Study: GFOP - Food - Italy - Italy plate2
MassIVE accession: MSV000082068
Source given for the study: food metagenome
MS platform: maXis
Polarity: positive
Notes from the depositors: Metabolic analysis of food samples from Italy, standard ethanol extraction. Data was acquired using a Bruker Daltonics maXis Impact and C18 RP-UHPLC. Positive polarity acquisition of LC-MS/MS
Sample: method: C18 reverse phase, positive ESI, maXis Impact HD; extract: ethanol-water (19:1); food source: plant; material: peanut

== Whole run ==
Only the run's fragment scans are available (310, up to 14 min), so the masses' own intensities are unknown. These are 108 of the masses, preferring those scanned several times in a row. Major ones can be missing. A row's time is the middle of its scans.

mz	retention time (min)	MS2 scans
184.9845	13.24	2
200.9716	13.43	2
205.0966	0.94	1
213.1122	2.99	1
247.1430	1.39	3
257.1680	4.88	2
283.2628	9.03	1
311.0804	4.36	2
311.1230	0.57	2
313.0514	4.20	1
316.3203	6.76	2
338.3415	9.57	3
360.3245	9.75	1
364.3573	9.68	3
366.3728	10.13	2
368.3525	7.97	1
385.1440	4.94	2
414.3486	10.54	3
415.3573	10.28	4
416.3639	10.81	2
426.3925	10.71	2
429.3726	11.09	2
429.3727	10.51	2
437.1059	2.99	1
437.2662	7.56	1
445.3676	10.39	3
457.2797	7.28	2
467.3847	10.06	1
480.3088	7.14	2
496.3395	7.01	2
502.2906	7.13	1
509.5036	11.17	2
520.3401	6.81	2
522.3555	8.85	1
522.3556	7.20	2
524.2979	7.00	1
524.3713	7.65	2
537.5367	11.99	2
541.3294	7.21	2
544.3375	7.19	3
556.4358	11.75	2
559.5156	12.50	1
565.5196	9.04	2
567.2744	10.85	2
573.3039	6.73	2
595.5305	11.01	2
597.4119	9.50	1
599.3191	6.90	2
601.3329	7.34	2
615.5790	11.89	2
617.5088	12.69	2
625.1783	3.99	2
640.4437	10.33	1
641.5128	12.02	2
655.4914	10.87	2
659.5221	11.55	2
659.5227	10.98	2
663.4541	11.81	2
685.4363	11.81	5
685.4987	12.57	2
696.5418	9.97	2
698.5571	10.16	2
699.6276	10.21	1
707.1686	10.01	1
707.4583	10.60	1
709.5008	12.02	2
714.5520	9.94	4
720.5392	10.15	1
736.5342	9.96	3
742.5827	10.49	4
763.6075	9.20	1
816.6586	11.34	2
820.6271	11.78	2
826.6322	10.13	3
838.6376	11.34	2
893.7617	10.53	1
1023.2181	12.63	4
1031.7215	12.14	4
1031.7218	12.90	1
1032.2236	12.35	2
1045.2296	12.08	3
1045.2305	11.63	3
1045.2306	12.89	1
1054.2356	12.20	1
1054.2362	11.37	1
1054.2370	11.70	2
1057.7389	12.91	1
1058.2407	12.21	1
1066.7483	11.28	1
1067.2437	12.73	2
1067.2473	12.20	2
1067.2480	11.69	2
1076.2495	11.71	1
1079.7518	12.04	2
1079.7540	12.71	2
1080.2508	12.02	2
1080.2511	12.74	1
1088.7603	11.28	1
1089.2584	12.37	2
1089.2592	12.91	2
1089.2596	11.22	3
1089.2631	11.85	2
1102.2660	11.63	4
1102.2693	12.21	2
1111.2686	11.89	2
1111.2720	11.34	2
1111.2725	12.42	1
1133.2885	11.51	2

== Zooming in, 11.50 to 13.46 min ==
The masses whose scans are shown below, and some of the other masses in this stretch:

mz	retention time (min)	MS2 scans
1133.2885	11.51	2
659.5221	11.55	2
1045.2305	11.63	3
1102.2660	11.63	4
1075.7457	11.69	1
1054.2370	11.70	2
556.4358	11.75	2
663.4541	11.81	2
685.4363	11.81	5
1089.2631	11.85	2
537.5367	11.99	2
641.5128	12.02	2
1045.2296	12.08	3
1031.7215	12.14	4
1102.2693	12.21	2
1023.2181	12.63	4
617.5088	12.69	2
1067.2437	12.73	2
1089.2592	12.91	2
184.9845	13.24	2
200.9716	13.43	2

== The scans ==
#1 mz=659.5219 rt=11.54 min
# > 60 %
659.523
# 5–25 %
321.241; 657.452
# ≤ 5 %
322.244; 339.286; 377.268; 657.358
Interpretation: C39H72NaO6+; most likely C39H72O6 as [M+Na]+. No structure assigned. Class: Glycerolipids. A better scan would help confirm this.
Annotated peaks:
659.523 = precursor
377.268 = C23H37O4+
321.241 = C20H33O3+
Possible structures for C39H72O6 [M+Na]+ (probability):
CCCCCCC(O)CC=CCCCCCCCC(=O)OCCCOC(=O)CCCCCCCC=CCC(O)CCCCCC 0.09
CCCCCCC(O)CC=CCCCCCCCC(=O)OCC(C)OC(=O)CCCCCCCC=CCC(O)CCCCCC 0.05
other 0.86

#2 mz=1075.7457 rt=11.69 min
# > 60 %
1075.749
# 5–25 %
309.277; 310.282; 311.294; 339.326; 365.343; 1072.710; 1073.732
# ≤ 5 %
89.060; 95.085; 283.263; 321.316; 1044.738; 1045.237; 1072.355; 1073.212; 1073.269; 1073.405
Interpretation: Fragments with one fitting formula: 95.085 C7H11+, 89.060 C4H9O2+. Possible markers: 89.060 (polyethylene glycol unit). No confident formula. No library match.

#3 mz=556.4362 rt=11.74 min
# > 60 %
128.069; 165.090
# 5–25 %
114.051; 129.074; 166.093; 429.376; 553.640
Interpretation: Ion formula probably C35H58NO4+. Class: Prenol lipids.
Annotated peaks:
165.090 = C10H13O2+
128.069 = C6H10NO2+

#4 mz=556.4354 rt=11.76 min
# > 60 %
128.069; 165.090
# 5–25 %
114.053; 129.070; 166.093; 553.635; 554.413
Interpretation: Ion formula probably C35H58NO4+. Class: Prenol lipids.
Annotated peaks:
165.090 = C10H13O2+
128.069 = C6H10NO2+

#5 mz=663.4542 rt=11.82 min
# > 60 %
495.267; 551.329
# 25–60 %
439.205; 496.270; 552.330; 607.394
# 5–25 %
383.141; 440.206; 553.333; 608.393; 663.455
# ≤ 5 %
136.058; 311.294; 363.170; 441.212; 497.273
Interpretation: Likely Tris(2,4-di-tert-butylphenyl)phosphate, CC(C)(C)c1ccc(OP(=O)(Oc2ccc(C(C)(C)C)cc2C(C)(C)C)Oc2ccc(C(C)(C)C)cc2C(C)(C)C)c(C(C)(C)C)c1 (C42H63O4P, [M+H]+).

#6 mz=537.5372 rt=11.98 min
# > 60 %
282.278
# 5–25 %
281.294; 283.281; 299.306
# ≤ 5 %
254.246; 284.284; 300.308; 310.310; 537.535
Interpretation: [M+H]+ of C34H68N2O2; a weak lead is N-[2-(hexadecanoylamino)ethyl]hexadecanamide, CCCCCCCCCCCCCCCC(=O)NCCNC(=O)CCCCCCCCCCCCCCC or something close to it. Class: Fatty Acyls.
Annotated peaks:
537.535 = precursor
299.306 = C18H39N2O+
282.278 = C18H36NO+
281.294 = C18H37N2+

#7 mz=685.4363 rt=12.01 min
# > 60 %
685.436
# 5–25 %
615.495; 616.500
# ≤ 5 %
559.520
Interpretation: Appears at about the same time as scan 5, and together they fit one molecule, C42H63O4P, as [M+H]+ there and [M+Na]+ here. So this ion is probably C42H63NaO4P+.

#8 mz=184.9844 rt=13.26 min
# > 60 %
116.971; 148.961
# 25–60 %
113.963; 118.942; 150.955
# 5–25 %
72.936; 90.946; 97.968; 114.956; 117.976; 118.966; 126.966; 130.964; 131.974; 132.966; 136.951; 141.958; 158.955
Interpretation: Likely inorganic or metal-containing ion.

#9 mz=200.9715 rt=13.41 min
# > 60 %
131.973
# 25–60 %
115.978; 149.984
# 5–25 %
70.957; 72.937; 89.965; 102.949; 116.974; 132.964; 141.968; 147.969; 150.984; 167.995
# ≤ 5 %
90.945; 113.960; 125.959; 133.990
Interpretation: Likely inorganic or metal-containing ion.

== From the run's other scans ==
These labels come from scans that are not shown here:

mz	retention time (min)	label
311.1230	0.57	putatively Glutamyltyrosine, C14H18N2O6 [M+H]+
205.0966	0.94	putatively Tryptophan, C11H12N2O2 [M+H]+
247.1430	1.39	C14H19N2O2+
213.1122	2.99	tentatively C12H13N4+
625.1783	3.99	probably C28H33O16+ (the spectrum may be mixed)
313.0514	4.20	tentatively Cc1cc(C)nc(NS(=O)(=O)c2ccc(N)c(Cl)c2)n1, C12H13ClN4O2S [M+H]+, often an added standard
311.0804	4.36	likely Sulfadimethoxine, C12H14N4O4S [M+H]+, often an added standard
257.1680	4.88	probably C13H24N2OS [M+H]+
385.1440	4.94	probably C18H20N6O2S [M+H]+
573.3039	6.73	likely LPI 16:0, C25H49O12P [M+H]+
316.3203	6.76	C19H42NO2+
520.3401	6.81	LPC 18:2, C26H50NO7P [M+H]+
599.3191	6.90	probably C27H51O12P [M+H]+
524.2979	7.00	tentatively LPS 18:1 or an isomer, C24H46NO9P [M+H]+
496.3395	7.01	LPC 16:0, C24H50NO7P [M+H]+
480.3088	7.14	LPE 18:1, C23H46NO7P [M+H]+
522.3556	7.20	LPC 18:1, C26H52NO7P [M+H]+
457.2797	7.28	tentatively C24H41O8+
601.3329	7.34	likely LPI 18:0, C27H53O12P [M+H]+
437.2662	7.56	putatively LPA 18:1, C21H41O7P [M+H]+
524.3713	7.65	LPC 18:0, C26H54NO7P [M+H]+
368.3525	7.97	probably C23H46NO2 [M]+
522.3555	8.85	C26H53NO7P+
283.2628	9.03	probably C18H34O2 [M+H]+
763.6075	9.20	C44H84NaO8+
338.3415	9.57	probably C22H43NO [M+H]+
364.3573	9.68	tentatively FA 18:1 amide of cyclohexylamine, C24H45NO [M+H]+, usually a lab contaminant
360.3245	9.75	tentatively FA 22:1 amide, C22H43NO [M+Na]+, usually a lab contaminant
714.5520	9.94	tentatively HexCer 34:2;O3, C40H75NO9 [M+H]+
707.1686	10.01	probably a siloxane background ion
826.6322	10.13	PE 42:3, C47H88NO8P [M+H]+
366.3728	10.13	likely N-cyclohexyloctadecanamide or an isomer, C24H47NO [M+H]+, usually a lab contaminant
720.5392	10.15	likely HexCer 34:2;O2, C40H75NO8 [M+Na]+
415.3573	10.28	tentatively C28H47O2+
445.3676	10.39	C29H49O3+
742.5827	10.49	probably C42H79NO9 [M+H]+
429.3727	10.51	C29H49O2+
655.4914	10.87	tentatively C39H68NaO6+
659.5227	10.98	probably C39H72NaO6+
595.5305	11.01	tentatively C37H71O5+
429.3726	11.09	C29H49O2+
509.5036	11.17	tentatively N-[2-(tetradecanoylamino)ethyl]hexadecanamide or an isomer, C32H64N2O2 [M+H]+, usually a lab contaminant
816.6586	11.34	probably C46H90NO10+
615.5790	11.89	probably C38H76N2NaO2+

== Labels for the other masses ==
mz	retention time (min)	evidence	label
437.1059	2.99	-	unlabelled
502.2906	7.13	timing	probably [M+Na]+ of the molecule that gives 480.3088 (LPE 18:1)
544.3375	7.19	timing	probably [M+Na]+ of the molecule that gives 522.3556 (LPC 18:1)
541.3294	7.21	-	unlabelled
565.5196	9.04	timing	probably [2M+H]+ of the molecule that gives 283.2628 (C18H34O2)
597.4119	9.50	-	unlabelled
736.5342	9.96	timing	probably [M+Na]+ of the molecule that gives 714.5520 (tentatively HexCer 34:2;O3)
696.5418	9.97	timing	probably [M+H-H2O]+ of the molecule that gives 714.5520 (tentatively HexCer 34:2;O3)
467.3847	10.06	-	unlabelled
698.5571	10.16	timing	probably [M+H]+ of the molecule that gives 720.5392 (likely HexCer 34:2;O2)
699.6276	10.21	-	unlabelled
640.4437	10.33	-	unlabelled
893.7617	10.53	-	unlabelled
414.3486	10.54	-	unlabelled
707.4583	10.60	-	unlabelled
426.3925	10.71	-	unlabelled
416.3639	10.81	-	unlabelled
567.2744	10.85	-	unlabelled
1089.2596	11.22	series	likely an ethoxylated polymer, one of a series with steps of C2H4O
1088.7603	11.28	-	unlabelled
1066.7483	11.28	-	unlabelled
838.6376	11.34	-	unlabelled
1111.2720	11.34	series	likely an ethoxylated polymer, one of a series with steps of C2H4O
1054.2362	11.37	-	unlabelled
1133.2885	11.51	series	likely an ethoxylated polymer, one of a series with steps of C2H4O
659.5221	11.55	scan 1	probably C39H72O6 [M+Na]+
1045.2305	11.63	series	likely an ethoxylated polymer, one of a series with steps of C2H4O
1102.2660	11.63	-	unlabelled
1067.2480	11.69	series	likely an ethoxylated polymer, one of a series with steps of C2H4O
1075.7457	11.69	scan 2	unlabelled
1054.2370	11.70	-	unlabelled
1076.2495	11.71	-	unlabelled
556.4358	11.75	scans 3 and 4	tentatively C35H58NO4+
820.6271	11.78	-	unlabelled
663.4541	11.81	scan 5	likely Tris(2,4-di-tert-butylphenyl)phosphate, C42H63O4P [M+H]+, usually a lab contaminant
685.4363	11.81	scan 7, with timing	probably [M+Na]+ of the molecule that gives 663.4541 (likely Tris(2,4-di-tert-butylphenyl)phosphate), usually a lab contaminant
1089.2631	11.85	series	likely an ethoxylated polymer, one of a series with steps of C2H4O
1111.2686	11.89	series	likely an ethoxylated polymer, one of a series with steps of C2H4O
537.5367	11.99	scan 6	tentatively N-[2-(hexadecanoylamino)ethyl]hexadecanamide or an isomer, C34H68N2O2 [M+H]+, usually a lab contaminant
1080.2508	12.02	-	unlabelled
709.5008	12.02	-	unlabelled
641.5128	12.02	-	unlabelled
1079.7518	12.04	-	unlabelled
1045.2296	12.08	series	likely an ethoxylated polymer, one of a series with steps of C2H4O
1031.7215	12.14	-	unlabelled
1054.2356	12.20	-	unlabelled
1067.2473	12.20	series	likely an ethoxylated polymer, one of a series with steps of C2H4O
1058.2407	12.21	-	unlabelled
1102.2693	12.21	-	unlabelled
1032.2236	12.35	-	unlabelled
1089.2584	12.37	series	likely an ethoxylated polymer, one of a series with steps of C2H4O
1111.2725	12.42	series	likely an ethoxylated polymer, one of a series with steps of C2H4O
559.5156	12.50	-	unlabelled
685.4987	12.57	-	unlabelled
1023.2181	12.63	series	likely an ethoxylated polymer, one of a series with steps of C2H4O
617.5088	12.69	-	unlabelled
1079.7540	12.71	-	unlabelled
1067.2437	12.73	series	likely an ethoxylated polymer, one of a series with steps of C2H4O
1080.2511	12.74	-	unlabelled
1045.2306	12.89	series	likely an ethoxylated polymer, one of a series with steps of C2H4O
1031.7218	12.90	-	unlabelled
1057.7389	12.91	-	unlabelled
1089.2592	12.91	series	likely an ethoxylated polymer, one of a series with steps of C2H4O
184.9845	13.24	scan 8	probably an inorganic or metal-containing ion
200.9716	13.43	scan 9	probably an inorganic or metal-containing ion

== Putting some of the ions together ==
- At 7.14 min, 2 masses probably come from one molecule, LPE 18:1 (C23H46NO7P): 480.3088 [M+H]+ and 502.2906 [M+Na]+.
- At 7.20 min, 2 masses probably come from one molecule, LPC 18:1 (C26H52NO7P): 522.3556 [M+H]+ and 544.3375 [M+Na]+.
- At 9.03 min, 2 masses probably come from one molecule, C18H34O2: 283.2628 [M+H]+ and 565.5196 [2M+H]+.
- At 9.94 min, 3 masses probably come from one molecule, tentatively HexCer 34:2;O3 (C40H75NO9): 714.5520 [M+H]+, 736.5342 [M+Na]+ and 696.5418 [M+H-H2O]+.
- At 10.15 min, 2 masses probably come from one molecule, likely HexCer 34:2;O2 (C40H75NO8): 720.5392 [M+Na]+ and 698.5571 [M+H]+.
- At 11.81 min, 2 masses probably come from one molecule, likely Tris(2,4-di-tert-butylphenyl)phosphate (C42H63O4P), usually a lab contaminant: 663.4541 [M+H]+ and 685.4363 [M+Na]+.